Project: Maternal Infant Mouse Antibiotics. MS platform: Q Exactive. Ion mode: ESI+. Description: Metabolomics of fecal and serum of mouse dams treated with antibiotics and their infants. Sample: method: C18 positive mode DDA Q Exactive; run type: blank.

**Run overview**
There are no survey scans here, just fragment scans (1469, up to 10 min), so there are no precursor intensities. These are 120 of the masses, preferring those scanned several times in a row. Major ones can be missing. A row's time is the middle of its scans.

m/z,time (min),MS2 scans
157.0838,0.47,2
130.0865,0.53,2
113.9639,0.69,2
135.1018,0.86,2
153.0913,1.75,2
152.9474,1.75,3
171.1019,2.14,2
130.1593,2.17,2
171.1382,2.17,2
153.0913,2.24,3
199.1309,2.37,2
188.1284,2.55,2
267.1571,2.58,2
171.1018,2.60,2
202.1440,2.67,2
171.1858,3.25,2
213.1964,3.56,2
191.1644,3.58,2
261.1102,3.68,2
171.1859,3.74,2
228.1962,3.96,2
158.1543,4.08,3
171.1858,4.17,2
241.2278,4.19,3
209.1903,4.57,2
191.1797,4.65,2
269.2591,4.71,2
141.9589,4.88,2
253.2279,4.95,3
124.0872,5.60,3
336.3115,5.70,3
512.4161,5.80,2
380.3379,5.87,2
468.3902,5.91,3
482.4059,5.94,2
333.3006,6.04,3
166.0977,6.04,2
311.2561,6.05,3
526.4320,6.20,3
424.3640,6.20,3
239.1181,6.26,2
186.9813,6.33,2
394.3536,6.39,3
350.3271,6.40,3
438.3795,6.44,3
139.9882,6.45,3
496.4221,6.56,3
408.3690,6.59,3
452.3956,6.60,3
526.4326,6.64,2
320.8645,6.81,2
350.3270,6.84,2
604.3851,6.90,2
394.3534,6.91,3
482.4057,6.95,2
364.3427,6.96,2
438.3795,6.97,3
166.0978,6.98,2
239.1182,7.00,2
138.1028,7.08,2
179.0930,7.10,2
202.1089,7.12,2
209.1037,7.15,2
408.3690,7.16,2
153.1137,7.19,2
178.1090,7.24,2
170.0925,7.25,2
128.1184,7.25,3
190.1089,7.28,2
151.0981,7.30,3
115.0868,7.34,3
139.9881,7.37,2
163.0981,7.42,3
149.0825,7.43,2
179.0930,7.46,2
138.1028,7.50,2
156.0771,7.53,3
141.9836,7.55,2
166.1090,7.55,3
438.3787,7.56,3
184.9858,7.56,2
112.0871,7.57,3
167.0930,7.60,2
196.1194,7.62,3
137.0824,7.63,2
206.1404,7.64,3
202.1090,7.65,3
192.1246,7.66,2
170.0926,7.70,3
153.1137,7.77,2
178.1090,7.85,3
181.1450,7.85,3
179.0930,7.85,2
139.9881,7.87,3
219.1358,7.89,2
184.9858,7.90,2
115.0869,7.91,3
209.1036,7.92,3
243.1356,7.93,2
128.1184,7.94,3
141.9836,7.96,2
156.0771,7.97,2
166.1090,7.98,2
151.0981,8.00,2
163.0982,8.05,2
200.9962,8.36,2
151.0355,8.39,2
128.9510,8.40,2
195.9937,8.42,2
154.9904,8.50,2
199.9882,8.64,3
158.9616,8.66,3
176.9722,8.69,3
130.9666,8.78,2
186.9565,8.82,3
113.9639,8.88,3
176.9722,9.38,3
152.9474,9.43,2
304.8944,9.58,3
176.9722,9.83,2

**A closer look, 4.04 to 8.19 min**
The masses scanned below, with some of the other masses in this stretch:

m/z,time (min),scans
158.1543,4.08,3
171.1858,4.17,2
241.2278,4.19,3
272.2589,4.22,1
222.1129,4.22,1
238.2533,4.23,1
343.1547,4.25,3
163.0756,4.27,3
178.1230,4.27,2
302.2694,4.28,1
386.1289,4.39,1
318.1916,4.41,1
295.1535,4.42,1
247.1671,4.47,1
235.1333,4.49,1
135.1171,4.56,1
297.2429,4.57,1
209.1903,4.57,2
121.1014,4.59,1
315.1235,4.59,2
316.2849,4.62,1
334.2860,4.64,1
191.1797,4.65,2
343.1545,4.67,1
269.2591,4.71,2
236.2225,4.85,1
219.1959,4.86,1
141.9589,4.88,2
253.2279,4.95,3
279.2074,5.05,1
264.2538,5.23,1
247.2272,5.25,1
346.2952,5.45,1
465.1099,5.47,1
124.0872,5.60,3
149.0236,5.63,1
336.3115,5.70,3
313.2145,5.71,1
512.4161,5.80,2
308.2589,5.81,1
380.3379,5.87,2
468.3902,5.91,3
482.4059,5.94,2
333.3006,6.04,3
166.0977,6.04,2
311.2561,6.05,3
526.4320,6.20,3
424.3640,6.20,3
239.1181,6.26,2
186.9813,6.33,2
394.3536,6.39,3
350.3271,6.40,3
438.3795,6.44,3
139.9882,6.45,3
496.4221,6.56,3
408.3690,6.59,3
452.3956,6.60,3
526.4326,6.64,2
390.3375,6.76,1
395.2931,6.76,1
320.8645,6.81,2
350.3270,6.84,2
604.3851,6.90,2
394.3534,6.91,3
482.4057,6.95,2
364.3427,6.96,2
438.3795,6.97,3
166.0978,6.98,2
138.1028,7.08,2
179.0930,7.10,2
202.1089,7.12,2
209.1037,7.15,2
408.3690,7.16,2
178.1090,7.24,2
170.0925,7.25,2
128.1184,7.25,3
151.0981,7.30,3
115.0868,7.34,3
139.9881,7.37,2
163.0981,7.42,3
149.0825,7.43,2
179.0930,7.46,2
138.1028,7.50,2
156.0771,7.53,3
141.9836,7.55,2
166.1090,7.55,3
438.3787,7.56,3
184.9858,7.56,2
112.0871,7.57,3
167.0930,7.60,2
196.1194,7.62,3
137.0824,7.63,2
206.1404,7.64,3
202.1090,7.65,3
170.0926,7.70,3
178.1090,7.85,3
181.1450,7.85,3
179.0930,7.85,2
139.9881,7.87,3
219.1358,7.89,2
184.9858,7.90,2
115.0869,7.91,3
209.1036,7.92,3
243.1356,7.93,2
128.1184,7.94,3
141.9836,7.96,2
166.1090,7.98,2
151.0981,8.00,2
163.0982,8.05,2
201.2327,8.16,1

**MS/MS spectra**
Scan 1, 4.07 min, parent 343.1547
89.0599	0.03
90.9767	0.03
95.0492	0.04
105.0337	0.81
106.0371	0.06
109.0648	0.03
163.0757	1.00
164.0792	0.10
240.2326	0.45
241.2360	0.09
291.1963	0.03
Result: [M+H]+ of C20H22O5; best candidate, uncertain: Di(propylene glycol) dibenzoate, CC(COCC(C)OC(=O)c1ccccc1)OC(=O)c1ccccc1. Likely class: Benzene and substituted derivatives.
Ranked candidates for C20H22O5 [M+H]+:
Di(propylene glycol) dibenzoate, CC(COCC(C)OC(=O)c1ccccc1)OC(=O)c1ccccc1 0.58
2-(2-benzoyloxypropoxy)propyl benzoate, CC(COC(=O)c1ccccc1)OCC(C)OC(=O)c1ccccc1 0.11
3-(3-benzoyloxypropoxy)propyl benzoate, O=C(OCCCOCCCOC(=O)c1ccccc1)c1ccccc1 0.10
2-(1-benzoyloxypropan-2-yloxy)propyl benzoate, CC(COC(=O)c1ccccc1)OC(C)COC(=O)c1ccccc1 0.09
not listed 0.12
Annotated peaks:
105.0337 = C7H5O+
163.0757 = C10H11O2+

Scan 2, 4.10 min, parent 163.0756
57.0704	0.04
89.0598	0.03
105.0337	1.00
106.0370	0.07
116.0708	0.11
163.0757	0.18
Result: The ion is C10H11O2+. Possibly formed in the source.
Annotated peaks:
105.0337 = C7H5O+
163.0757 = C10H11O2+ (precursor)

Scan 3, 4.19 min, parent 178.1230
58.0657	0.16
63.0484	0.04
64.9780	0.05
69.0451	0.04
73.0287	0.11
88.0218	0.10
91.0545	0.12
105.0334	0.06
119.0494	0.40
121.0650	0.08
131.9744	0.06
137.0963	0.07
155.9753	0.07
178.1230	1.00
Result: The ion is C11H16NO+.
Ranked candidates for C11H16NO [M]+:
trimethyl(phenacyl)azanium, C[N+](C)(C)CC(=O)c1ccccc1 0.22
(2-formylphenyl)methyl-trimethylazanium, C[N+](C)(C)Cc1ccccc1C=O 0.14
(3-formylphenyl)methyl-trimethylazanium, C[N+](C)(C)Cc1cccc(C=O)c1 0.10
(4-formylphenyl)methyl-trimethylazanium, C[N+](C)(C)Cc1ccc(C=O)cc1 0.03
not listed 0.51
Annotated peaks:
58.0657 = C3H8N+
91.0545 = C7H7+
105.0334 = C7H5O+
119.0494 = C8H7O+
121.0650 = C8H9O+
137.0963 = C9H13O+
178.1230 = C11H16NO+ (precursor)

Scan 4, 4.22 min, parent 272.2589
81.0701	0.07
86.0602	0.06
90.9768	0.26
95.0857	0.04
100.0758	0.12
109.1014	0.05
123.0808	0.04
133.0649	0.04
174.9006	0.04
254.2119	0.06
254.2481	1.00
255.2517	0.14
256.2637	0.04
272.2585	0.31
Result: Likely formula C16H33NO2 ([M+H]+, ion C16H34NO2+).
Ranked candidates for C16H33NO2 [M+H]+:
CCCCCCCCCCCCN1CCOC(O)C1 (in silico) 0.11
not listed 0.89
Annotated peaks:
81.0701 = C6H9+
86.0602 = C4H8NO+
95.0857 = C7H11+
100.0758 = C5H10NO+
109.1014 = C8H13+
254.2481 = C16H32NO+
272.2585 = C16H34NO2+ (precursor)

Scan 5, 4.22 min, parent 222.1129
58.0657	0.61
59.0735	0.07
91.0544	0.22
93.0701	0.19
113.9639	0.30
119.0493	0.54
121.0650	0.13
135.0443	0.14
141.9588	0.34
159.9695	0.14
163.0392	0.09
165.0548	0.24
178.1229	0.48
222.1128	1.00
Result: The ion is C12H16NO3+.
Annotated peaks:
58.0657 = C3H8N+
91.0544 = C7H7+
93.0701 = C7H9+
119.0493 = C8H7O+
121.0650 = C8H9O+
135.0443 = C8H7O2+
163.0392 = C9H7O3+
165.0548 = C9H9O3+
178.1229 = C11H16NO+
222.1128 = C12H16NO3+ (precursor)

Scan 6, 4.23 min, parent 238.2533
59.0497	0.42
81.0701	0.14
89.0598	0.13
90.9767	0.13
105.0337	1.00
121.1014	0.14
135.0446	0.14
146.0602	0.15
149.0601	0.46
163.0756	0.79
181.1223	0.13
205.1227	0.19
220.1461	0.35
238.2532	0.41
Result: Ion formula probably C16H32N+. The call may need more than this one scan. Much of the strong signal is not assigned to this ion.

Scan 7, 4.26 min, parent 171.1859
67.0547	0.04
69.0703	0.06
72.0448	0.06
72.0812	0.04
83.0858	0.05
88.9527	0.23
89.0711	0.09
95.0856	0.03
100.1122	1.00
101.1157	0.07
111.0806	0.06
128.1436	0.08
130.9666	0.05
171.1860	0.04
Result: Likely formula C10H22N2 ([M+H]+, ion C10H23N2+).
Annotated peaks:
67.0547 = C5H7+
69.0703 = C5H9+
83.0858 = C6H11+
100.1122 = C6H14N+
128.1436 = C8H18N+
171.1860 = C10H23N2+ (precursor)

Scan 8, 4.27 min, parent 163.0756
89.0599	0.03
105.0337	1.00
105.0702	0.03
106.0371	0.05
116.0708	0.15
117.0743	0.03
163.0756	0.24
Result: The ion is C10H11O2+. Possibly formed in the source.
Annotated peaks:
105.0337 = C7H5O+
163.0756 = C10H11O2+ (precursor)

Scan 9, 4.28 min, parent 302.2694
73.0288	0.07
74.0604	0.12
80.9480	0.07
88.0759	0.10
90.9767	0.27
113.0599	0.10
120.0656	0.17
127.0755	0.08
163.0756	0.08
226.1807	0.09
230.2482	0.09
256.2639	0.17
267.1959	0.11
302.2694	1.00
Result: The ion is C17H36NO3+. A better scan would help confirm this.
Annotated peaks:
73.0288 = C3H5O2+
74.0604 = C3H8NO+
88.0759 = C4H10NO+
113.0599 = C6H9O2+
120.0656 = C4H10NO3+
127.0755 = C7H11O2+
230.2482 = C14H32NO+
256.2639 = C16H34NO+
302.2694 = C17H36NO3+ (precursor)

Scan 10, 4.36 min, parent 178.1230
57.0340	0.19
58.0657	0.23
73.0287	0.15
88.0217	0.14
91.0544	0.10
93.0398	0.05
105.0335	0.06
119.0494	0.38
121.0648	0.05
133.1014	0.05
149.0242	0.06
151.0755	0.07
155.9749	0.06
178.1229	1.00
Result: The ion is C11H16NO+.
Ranked candidates for C11H16NO [M]+:
trimethyl(phenacyl)azanium, C[N+](C)(C)CC(=O)c1ccccc1 0.22
(2-formylphenyl)methyl-trimethylazanium, C[N+](C)(C)Cc1ccccc1C=O 0.14
(3-formylphenyl)methyl-trimethylazanium, C[N+](C)(C)Cc1cccc(C=O)c1 0.10
(4-formylphenyl)methyl-trimethylazanium, C[N+](C)(C)Cc1ccc(C=O)cc1 0.03
not listed 0.51
Annotated peaks:
57.0340 = C3H5O+
58.0657 = C3H8N+
91.0544 = C7H7+
105.0335 = C7H5O+
119.0494 = C8H7O+
121.0648 = C8H9O+
133.1014 = C10H13+
178.1229 = C11H16NO+ (precursor)

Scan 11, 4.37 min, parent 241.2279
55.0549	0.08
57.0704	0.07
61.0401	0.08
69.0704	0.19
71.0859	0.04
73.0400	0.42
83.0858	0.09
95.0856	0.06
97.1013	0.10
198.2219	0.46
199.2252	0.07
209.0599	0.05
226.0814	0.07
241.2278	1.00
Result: The ion is C14H29N2O+.
Annotated peaks:
55.0549 = C4H7+
57.0704 = C4H9+
69.0704 = C5H9+
71.0859 = C5H11+
73.0400 = C2H5N2O+
83.0858 = C6H11+
95.0856 = C7H11+
97.1013 = C7H13+
198.2219 = C13H28N+
241.2278 = C14H29N2O+ (precursor)

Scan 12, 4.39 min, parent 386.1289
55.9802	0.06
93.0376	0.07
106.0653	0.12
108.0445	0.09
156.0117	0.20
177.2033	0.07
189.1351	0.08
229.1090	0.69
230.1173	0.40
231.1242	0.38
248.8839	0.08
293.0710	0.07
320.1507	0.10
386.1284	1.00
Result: Likely formula C18H19N5O3S ([M+H]+, ion C18H20N5O3S+). Likely class: Benzene and substituted derivatives.
Ranked candidates for C18H19N5O3S [M+H]+:
Nc1ccc(S(=O)(=O)Nc2nc3ccccc3nc2N2CCOCC2)cc1 0.11
not listed 0.89
Annotated peaks:
93.0376 = C3H9OS+
106.0653 = C7H8N+
108.0445 = C6H6NO+
156.0117 = C6H6NO2S+
229.1090 = C12H13N4O+
230.1173 = C14H16NO2+
231.1242 = C12H15N4O+
293.0710 = C12H13N4O3S+
320.1507 = C18H18N5O+
386.1284 = C18H20N5O3S+ (precursor)

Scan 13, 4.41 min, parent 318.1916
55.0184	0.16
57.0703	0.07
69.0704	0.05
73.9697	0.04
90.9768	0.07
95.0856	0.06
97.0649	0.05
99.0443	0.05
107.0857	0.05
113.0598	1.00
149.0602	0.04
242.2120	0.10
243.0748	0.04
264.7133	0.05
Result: Likely formula C15H24O6 ([M+NH4]+, ion C15H28NO6+).
Ranked candidates for C15H24O6 [M+NH4]+:
2-[2-(2-prop-2-enoyloxypropoxy)propoxy]propyl prop-2-enoate, C=CC(=O)OCC(C)OCC(C)OCC(C)OC(=O)C=C 0.21
C=CC(=O)OCC(C)OCC(C)OC(C)COC(=O)C=C 0.18
C=CC(=O)OC(C)COCC(C)OCC(C)OC(=O)C=C 0.05
not listed 0.56
Annotated peaks:
55.0184 = C3H3O+
57.0703 = C4H9+
69.0704 = C5H9+
95.0856 = C7H11+
97.0649 = C6H9O+
99.0443 = C5H7O2+
107.0857 = C8H11+
113.0598 = C6H9O2+
149.0602 = C9H9O2+

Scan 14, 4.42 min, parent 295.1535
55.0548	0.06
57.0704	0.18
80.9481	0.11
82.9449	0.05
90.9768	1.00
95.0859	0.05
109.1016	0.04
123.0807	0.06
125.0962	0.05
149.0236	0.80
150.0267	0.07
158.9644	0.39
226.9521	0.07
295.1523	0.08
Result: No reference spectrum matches. No confident formula. Small ions: 123.0807 C8H11O+, 57.0704 C4H9+, 55.0548 C4H7+.

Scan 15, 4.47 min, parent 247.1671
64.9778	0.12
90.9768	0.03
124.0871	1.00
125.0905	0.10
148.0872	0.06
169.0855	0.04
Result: The ion is C12H19N6+.
Annotated peaks:
124.0871 = C6H10N3+
148.0872 = C8H10N3+

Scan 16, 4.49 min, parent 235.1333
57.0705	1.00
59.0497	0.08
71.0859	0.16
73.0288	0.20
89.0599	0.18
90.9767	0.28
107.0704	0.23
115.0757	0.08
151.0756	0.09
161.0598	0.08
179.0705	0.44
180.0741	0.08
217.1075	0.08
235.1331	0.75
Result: Likely formula C14H18O3 ([M+H]+, ion C14H19O3+).
Annotated peaks:
57.0705 = C4H9+
59.0497 = C3H7O+
71.0859 = C5H11+
73.0288 = C3H5O2+
107.0704 = C4H11O3+
115.0757 = C6H11O2+
151.0756 = C9H11O2+
161.0598 = C10H9O2+
179.0705 = C10H11O3+
235.1331 = C14H19O3+ (precursor)

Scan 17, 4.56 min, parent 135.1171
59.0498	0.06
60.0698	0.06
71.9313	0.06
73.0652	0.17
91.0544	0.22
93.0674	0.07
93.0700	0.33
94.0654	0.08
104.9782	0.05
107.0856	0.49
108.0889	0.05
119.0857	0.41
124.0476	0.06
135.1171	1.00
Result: The ion is C10H15+.
Annotated peaks:
91.0544 = C7H7+
93.0700 = C7H9+
107.0856 = C8H11+
119.0857 = C9H11+
135.1171 = C10H15+ (precursor)

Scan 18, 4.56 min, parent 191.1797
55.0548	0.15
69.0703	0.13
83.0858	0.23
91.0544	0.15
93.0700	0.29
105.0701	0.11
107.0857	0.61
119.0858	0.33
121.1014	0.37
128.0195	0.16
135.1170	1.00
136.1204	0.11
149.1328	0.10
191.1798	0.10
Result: The ion is C14H23+. Possibly formed in the source.
Annotated peaks:
55.0548 = C4H7+
69.0703 = C5H9+
83.0858 = C6H11+
91.0544 = C7H7+
93.0700 = C7H9+
105.0701 = C8H9+
107.0857 = C8H11+
119.0858 = C9H11+
121.1014 = C9H13+
135.1170 = C10H15+
149.1328 = C11H17+
191.1798 = C14H23+ (precursor)

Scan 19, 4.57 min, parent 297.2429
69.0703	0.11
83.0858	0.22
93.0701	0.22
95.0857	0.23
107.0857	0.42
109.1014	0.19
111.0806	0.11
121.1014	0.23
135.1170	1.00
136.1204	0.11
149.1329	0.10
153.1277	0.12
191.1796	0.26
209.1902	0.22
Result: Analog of FA 14:1; mass difference +70.0419, +C4H6O. Likely C18H32O3, observed as [M+H]+. The link is tentative.
Annotated peaks:
69.0703 = C5H9+
83.0858 = C6H11+
93.0701 = C7H9+
95.0857 = C7H11+
107.0857 = C8H11+
109.1014 = C8H13+
111.0806 = C7H11O+
121.1014 = C9H13+
135.1170 = C10H15+
149.1329 = C11H17+
153.1277 = C10H17O+
191.1796 = C14H23+
209.1902 = C14H25O+

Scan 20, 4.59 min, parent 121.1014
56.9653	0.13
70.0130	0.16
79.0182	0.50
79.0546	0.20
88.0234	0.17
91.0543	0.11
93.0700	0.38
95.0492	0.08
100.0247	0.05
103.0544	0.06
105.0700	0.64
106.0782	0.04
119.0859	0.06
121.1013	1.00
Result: The ion is C9H13+.
Annotated peaks:
79.0546 = C6H7+
91.0543 = C7H7+
93.0700 = C7H9+
105.0700 = C8H9+
121.1013 = C9H13+ (precursor)

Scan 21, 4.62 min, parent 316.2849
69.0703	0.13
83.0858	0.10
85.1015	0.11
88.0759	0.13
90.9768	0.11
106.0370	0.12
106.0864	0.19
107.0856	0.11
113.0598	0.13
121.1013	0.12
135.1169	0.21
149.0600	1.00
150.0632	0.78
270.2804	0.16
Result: Likely formula C18H34O3 ([M+NH4]+, ion C18H38NO3+).

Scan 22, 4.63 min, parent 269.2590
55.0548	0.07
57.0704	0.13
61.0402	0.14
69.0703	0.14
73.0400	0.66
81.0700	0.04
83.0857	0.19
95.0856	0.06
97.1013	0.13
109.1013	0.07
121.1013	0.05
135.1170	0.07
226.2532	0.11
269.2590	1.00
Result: Likely formula C16H32N2O ([M+H]+, ion C16H33N2O+).
Annotated peaks:
55.0548 = C4H7+
57.0704 = C4H9+
69.0703 = C5H9+
73.0400 = C2H5N2O+
81.0700 = C6H9+
83.0857 = C6H11+
95.0856 = C7H11+
97.1013 = C7H13+
109.1013 = C8H13+
121.1013 = C9H13+
135.1170 = C10H15+
226.2532 = C15H32N+
269.2590 = C16H33N2O+ (precursor)

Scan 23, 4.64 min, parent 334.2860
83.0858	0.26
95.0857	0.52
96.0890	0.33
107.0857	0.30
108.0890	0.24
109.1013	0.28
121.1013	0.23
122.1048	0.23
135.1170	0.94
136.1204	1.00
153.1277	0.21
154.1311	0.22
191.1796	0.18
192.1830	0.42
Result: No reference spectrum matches. No confident formula. Small ions: 153.1277 C10H17O+, 135.1170 C10H15+, 121.1013 C9H13+, 109.1013 C8H13+, 107.0857 C8H11+, 95.0857 C7H11+, 83.0858 C6H11+.

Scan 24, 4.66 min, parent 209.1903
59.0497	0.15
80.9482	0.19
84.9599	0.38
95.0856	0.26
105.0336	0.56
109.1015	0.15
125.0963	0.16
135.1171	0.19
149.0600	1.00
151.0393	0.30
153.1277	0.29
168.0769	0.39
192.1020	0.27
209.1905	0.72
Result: Ion formula probably C14H25O+.

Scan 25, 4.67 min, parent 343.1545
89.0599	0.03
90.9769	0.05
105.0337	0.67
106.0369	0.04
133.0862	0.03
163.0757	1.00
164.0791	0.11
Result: [M+H]+ of C20H22O5; best candidate, uncertain: Di(propylene glycol) dibenzoate, CC(COCC(C)OC(=O)c1ccccc1)OC(=O)c1ccccc1. Likely class: Benzene and substituted derivatives.
Ranked candidates for C20H22O5 [M+H]+:
Di(propylene glycol) dibenzoate, CC(COCC(C)OC(=O)c1ccccc1)OC(=O)c1ccccc1 0.61
2-(2-benzoyloxypropoxy)propyl benzoate, CC(COC(=O)c1ccccc1)OCC(C)OC(=O)c1ccccc1 0.11
3-(3-benzoyloxypropoxy)propyl benzoate, O=C(OCCCOCCCOC(=O)c1ccccc1)c1ccccc1 0.10
2-(1-benzoyloxypropan-2-yloxy)propyl benzoate, CC(COC(=O)c1ccccc1)OC(C)COC(=O)c1ccccc1 0.09
not listed 0.09
Annotated peaks:
105.0337 = C7H5O+
163.0757 = C10H11O2+

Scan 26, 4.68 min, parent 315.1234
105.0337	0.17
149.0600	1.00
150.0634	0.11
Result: Likely Diethylene glycol dibenzoate, O=C(OCCOCCOC(=O)c1ccccc1)c1ccccc1 (C18H18O5, [M+H]+).
Ranked candidates for C18H18O5 [M+H]+:
Diethylene glycol dibenzoate, O=C(OCCOCCOC(=O)c1ccccc1)c1ccccc1 0.84
not listed 0.16
Annotated peaks:
105.0337 = C7H5O+ benzoyl
149.0600 = C9H9O2+

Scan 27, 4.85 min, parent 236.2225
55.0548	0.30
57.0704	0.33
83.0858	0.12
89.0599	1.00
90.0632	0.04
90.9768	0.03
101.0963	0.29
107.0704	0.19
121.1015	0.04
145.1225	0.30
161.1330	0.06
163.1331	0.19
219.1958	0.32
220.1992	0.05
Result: Likely 1-[2-(2-butoxyethoxy)ethoxy]butane, CCCCOCCOCCOCCCC (C12H26O3, [M+NH4]+). Likely class: Organooxygen compounds.
Ranked candidates for C12H26O3 [M+NH4]+:
1-[2-(2-butoxyethoxy)ethoxy]butane, CCCCOCCOCCOCCCC 0.75
not listed 0.25
Annotated peaks:
55.0548 = C4H7+
57.0704 = C4H9+
83.0858 = C6H11+
101.0963 = C6H13O+
107.0704 = C4H11O3+
163.1331 = C8H19O3+
219.1958 = C12H27O3+

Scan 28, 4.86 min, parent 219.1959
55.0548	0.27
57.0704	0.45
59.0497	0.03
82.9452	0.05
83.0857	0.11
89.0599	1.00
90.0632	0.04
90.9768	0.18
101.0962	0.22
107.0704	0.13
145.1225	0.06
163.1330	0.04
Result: Appears at about the same time as scan 27, and together they fit one molecule, C12H26O3, as [M+NH4]+ there and [M+H]+ here. That would make the ion C12H27O3+.
Annotated peaks:
55.0548 = C4H7+
57.0704 = C4H9+
83.0857 = C6H11+
101.0962 = C6H13O+
107.0704 = C4H11O3+
145.1225 = C8H17O2+
163.1330 = C8H19O3+

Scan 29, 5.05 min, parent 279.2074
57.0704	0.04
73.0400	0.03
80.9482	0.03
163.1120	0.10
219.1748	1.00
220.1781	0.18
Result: Likely formula C16H26N2O2 ([M+H]+, ion C16H27N2O2+). Likely class: Benzene and substituted derivatives.
Annotated peaks:
163.1120 = C11H15O+
219.1748 = C15H23O+

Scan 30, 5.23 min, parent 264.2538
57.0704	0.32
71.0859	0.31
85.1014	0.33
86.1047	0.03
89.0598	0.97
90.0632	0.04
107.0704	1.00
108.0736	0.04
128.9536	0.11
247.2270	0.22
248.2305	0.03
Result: Likely formula C14H30O3 ([M+NH4]+, ion C14H34NO3+).
Ranked candidates for C14H30O3 [M+NH4]+:
2-(2-decoxyethoxy)ethanol, CCCCCCCCCCOCCOCCO 0.24
2-[2-(8-methylnonoxy)ethoxy]ethanol, CC(C)CCCCCCCOCCOCCO 0.08
2-[2-(7-methylnonoxy)ethoxy]ethanol, CCC(C)CCCCCCOCCOCCO 0.04
not listed 0.64
Annotated peaks:
57.0704 = C4H9+
71.0859 = C5H11+
85.1014 = C6H13+
107.0704 = C4H11O3+
247.2270 = C14H31O3+

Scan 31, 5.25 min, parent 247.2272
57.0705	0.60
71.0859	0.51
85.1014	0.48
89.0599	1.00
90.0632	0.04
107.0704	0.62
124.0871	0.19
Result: Comes out with scan 30, and together they fit one molecule, C14H30O3, as [M+NH4]+ there and [M+H]+ here. Tentatively 2-(2-decoxyethoxy)ethanol, CCCCCCCCCCOCCOCCO or a related isomer (C14H30O3, [M+H]+). Likely class: Organooxygen compounds.
Annotated peaks:
57.0705 = C4H9+
71.0859 = C5H11+
85.1014 = C6H13+
107.0704 = C4H11O3+

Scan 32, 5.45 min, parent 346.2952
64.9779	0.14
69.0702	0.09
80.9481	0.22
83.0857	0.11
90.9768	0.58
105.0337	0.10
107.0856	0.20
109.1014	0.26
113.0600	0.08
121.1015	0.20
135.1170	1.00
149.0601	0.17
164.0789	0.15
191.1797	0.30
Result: Likely formula C19H36O4 ([M+NH4]+, ion C19H40NO4+). A better scan would help confirm this.
Annotated peaks:
69.0702 = C5H9+
83.0857 = C6H11+
105.0337 = C7H5O+
107.0856 = C8H11+
109.1014 = C8H13+
113.0600 = C6H9O2+
121.1015 = C9H13+
135.1170 = C10H15+

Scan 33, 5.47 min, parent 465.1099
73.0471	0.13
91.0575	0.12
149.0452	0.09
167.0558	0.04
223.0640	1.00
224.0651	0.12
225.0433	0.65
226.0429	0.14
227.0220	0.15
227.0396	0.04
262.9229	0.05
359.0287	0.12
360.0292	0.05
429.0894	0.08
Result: Likely siloxane background ion.

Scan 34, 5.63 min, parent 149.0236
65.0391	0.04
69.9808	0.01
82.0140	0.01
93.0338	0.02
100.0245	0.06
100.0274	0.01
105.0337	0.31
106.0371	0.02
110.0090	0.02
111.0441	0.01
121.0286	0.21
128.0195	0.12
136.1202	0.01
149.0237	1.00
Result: The ion is C8H5O3+.
Annotated peaks:
65.0391 = C5H5+
93.0338 = C6H5O+
105.0337 = C7H5O+
121.0286 = C7H5O2+
149.0237 = C8H5O3+ (precursor)

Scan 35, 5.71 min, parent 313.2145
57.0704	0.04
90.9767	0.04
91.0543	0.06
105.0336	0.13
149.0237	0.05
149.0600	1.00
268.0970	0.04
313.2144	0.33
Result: Likely formula C19H30O2 ([M+Na]+, ion C19H30NaO2+). Another ion of the same compound would help confirm this.
Annotated peaks:
91.0543 = C7H7+
105.0336 = C7H5O+
149.0600 = C9H9O2+
313.2144 = C19H30NaO2+ (precursor)

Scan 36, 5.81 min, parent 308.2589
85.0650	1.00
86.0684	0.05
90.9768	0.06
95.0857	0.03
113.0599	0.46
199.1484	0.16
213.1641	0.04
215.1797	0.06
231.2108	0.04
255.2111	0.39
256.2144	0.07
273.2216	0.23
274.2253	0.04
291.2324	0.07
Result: Likely formula C19H30O2 ([M+NH4]+, ion C19H34NO2+).
Ranked candidates for C19H30O2 [M+NH4]+:
Androsterone, CC12CCC3C(CCC4CC(O)CCC43C)C1CCC2=O 0.11
3-Hydroxyandrostan-16-one, CC12CCC3C(CCC4CC(O)CCC43C)C1CC(=O)C2 0.11
not listed 0.78
Annotated peaks:
85.0650 = C5H9O+
113.0599 = C6H9O2+
215.1797 = C16H23+
231.2108 = C17H27+
255.2111 = C19H27+
273.2216 = C19H29O+
291.2324 = C19H31O2+

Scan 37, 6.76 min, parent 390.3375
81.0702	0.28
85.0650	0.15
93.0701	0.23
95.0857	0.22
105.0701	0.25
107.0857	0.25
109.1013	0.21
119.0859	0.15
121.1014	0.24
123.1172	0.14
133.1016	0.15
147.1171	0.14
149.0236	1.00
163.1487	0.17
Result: Ion formula probably C25H44NO2+. A better scan would help confirm this.
Annotated peaks:
81.0702 = C6H9+
85.0650 = C5H9O+
93.0701 = C7H9+
95.0857 = C7H11+
105.0701 = C8H9+
107.0857 = C8H11+
109.1013 = C8H13+
119.0859 = C9H11+
121.1014 = C9H13+
123.1172 = C9H15+
133.1016 = C10H13+
147.1171 = C11H15+
163.1487 = C12H19+

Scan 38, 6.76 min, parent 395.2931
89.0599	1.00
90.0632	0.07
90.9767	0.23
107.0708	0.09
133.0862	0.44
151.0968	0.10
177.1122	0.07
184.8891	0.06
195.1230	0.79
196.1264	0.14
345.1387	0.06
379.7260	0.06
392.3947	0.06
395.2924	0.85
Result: Ion formula probably C25H40NaO2+. Another ion of the same compound would help confirm this.

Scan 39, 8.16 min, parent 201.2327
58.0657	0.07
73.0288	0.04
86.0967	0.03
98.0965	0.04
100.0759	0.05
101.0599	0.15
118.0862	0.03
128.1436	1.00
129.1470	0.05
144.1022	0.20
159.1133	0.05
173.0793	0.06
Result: Likely formula C12H28N2 ([M+H]+, ion C12H29N2+).
Annotated peaks:
58.0657 = C3H8N+
128.1436 = C8H18N+

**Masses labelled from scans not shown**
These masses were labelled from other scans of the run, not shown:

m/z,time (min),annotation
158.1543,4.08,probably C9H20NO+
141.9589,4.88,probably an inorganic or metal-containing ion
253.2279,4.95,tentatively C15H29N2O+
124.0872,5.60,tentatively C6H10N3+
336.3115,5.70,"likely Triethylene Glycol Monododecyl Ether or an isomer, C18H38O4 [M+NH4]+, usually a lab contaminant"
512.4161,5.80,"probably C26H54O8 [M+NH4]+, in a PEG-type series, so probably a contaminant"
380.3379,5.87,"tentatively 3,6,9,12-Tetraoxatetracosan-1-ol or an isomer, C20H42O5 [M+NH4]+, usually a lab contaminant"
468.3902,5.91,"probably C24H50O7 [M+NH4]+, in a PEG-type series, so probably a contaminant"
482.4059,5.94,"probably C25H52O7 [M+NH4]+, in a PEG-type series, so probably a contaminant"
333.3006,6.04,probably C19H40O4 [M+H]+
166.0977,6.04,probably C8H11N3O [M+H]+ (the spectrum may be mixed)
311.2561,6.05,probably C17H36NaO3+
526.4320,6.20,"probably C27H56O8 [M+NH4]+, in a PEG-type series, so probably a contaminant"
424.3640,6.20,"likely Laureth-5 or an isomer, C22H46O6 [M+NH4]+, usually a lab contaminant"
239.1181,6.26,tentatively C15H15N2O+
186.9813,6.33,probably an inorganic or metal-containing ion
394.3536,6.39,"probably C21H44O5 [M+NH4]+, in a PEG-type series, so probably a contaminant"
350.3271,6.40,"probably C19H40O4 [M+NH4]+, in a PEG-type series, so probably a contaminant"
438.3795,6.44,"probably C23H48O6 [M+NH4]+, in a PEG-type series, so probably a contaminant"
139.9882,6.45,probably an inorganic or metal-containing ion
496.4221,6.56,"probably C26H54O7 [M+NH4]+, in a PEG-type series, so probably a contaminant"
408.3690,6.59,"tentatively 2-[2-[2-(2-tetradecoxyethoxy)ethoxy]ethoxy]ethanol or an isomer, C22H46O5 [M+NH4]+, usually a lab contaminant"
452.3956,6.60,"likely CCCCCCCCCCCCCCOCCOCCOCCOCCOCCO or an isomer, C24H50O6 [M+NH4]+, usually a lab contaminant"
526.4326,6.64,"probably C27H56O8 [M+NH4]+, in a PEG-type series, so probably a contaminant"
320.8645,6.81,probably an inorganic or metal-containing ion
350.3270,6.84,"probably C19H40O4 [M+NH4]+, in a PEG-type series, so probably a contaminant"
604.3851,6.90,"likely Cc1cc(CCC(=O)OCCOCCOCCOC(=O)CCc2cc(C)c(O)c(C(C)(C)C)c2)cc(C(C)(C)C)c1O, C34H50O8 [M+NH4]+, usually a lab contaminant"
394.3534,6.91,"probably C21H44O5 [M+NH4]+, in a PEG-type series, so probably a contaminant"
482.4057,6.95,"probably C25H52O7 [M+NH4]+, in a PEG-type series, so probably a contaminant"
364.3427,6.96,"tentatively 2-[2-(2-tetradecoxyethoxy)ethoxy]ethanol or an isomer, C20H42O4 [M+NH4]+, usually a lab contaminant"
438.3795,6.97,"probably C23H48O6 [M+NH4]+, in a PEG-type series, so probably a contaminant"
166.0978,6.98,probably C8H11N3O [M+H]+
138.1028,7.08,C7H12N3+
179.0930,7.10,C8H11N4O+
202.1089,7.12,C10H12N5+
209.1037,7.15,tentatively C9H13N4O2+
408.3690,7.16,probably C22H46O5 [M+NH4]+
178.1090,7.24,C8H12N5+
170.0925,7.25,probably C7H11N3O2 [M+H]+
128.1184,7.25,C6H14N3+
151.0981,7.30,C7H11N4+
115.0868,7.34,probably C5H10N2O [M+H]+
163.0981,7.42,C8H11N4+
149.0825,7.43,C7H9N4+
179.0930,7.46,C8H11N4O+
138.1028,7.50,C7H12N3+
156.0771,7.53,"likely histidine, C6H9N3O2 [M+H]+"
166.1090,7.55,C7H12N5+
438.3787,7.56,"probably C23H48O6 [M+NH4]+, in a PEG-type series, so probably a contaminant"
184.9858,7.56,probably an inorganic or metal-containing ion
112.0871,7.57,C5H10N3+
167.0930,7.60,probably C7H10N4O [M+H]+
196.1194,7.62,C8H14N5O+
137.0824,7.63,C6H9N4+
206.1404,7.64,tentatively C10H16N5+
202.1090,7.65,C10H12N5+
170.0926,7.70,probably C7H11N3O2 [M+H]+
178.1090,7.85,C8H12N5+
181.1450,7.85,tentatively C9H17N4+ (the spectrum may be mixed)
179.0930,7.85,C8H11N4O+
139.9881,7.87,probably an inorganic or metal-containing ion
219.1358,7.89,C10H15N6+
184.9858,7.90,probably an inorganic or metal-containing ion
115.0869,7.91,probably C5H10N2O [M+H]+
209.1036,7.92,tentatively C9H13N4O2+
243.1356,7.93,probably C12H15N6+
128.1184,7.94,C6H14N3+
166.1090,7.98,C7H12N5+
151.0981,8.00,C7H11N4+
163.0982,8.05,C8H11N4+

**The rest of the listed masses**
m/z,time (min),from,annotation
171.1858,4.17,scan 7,probably C10H22N2 [M+H]+
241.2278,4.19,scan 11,C14H29N2O+
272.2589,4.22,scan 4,probably C16H33NO2 [M+H]+
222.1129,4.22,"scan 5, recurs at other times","C12H16NO3+ (perhaps background, or a peak's tail)"
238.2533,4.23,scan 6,tentatively C16H32N+ (the spectrum may be mixed)
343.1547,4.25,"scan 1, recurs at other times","tentatively Di(propylene glycol) dibenzoate, C20H22O5 [M+H]+, usually a lab contaminant (perhaps background, or a peak's tail)"
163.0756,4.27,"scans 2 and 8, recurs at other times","C10H11O2+ (perhaps background, or a peak's tail)"
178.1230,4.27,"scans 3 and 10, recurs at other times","C11H16NO+ (perhaps background, or a peak's tail)"
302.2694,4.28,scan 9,probably C17H36NO3+
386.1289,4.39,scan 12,probably C18H19N5O3S [M+H]+
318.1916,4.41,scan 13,probably C15H24O6 [M+NH4]+
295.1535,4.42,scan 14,no label
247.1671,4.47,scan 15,C12H19N6+
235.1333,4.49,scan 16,probably C14H18O3 [M+H]+
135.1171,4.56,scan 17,C10H15+
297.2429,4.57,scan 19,probably C18H32O3 [M+H]+
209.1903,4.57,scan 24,tentatively C14H25O+
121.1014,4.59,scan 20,C9H13+
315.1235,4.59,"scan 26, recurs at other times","likely Diethylene glycol dibenzoate, C18H18O5 [M+H]+, usually a lab contaminant (perhaps background, or a peak's tail)"
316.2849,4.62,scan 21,probably C18H34O3 [M+NH4]+
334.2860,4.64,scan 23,no label
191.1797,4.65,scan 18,C14H23+
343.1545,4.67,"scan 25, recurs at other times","tentatively Di(propylene glycol) dibenzoate, C20H22O5 [M+H]+, usually a lab contaminant (perhaps background, or a peak's tail)"
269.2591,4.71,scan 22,probably C16H32N2O [M+H]+
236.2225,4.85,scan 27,"likely 1-[2-(2-butoxyethoxy)ethoxy]butane, C12H26O3 [M+NH4]+, usually a lab contaminant"
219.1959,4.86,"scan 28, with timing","probably [M+H]+ of the molecule that gives 236.2225 (likely 1-[2-(2-butoxyethoxy)ethoxy]butane), usually a lab contaminant"
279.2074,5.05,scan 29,probably C16H26N2O2 [M+H]+
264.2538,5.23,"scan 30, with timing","probably [M+NH4]+ of the molecule that gives 247.2272 (tentatively 2-(2-decoxyethoxy)ethanol or an isomer), usually a lab contaminant"
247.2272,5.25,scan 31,"tentatively 2-(2-decoxyethoxy)ethanol or an isomer, C14H30O3 [M+H]+, usually a lab contaminant"
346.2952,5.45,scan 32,probably C19H36O4 [M+NH4]+
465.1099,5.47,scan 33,probably a siloxane background ion
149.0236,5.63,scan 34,C8H5O3+
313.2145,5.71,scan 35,probably C19H30O2 [M+Na]+
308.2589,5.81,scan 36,probably C19H30O2 [M+NH4]+
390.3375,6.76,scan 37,tentatively C25H44NO2+
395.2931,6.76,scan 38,tentatively C25H40NaO2+
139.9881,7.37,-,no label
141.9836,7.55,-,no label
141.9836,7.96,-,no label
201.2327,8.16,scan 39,probably C12H28N2 [M+H]+

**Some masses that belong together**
- At 4.85 min, 2 masses probably come from one molecule, likely 1-[2-(2-butoxyethoxy)ethoxy]butane (C12H26O3), usually a lab contaminant: 236.2225 [M+NH4]+ and 219.1959 [M+H]+.
- At 5.25 min, 2 masses probably come from one molecule, tentatively 2-(2-decoxyethoxy)ethanol or an isomer (C14H30O3), usually a lab contaminant: 247.2272 [M+H]+ and 264.2538 [M+NH4]+.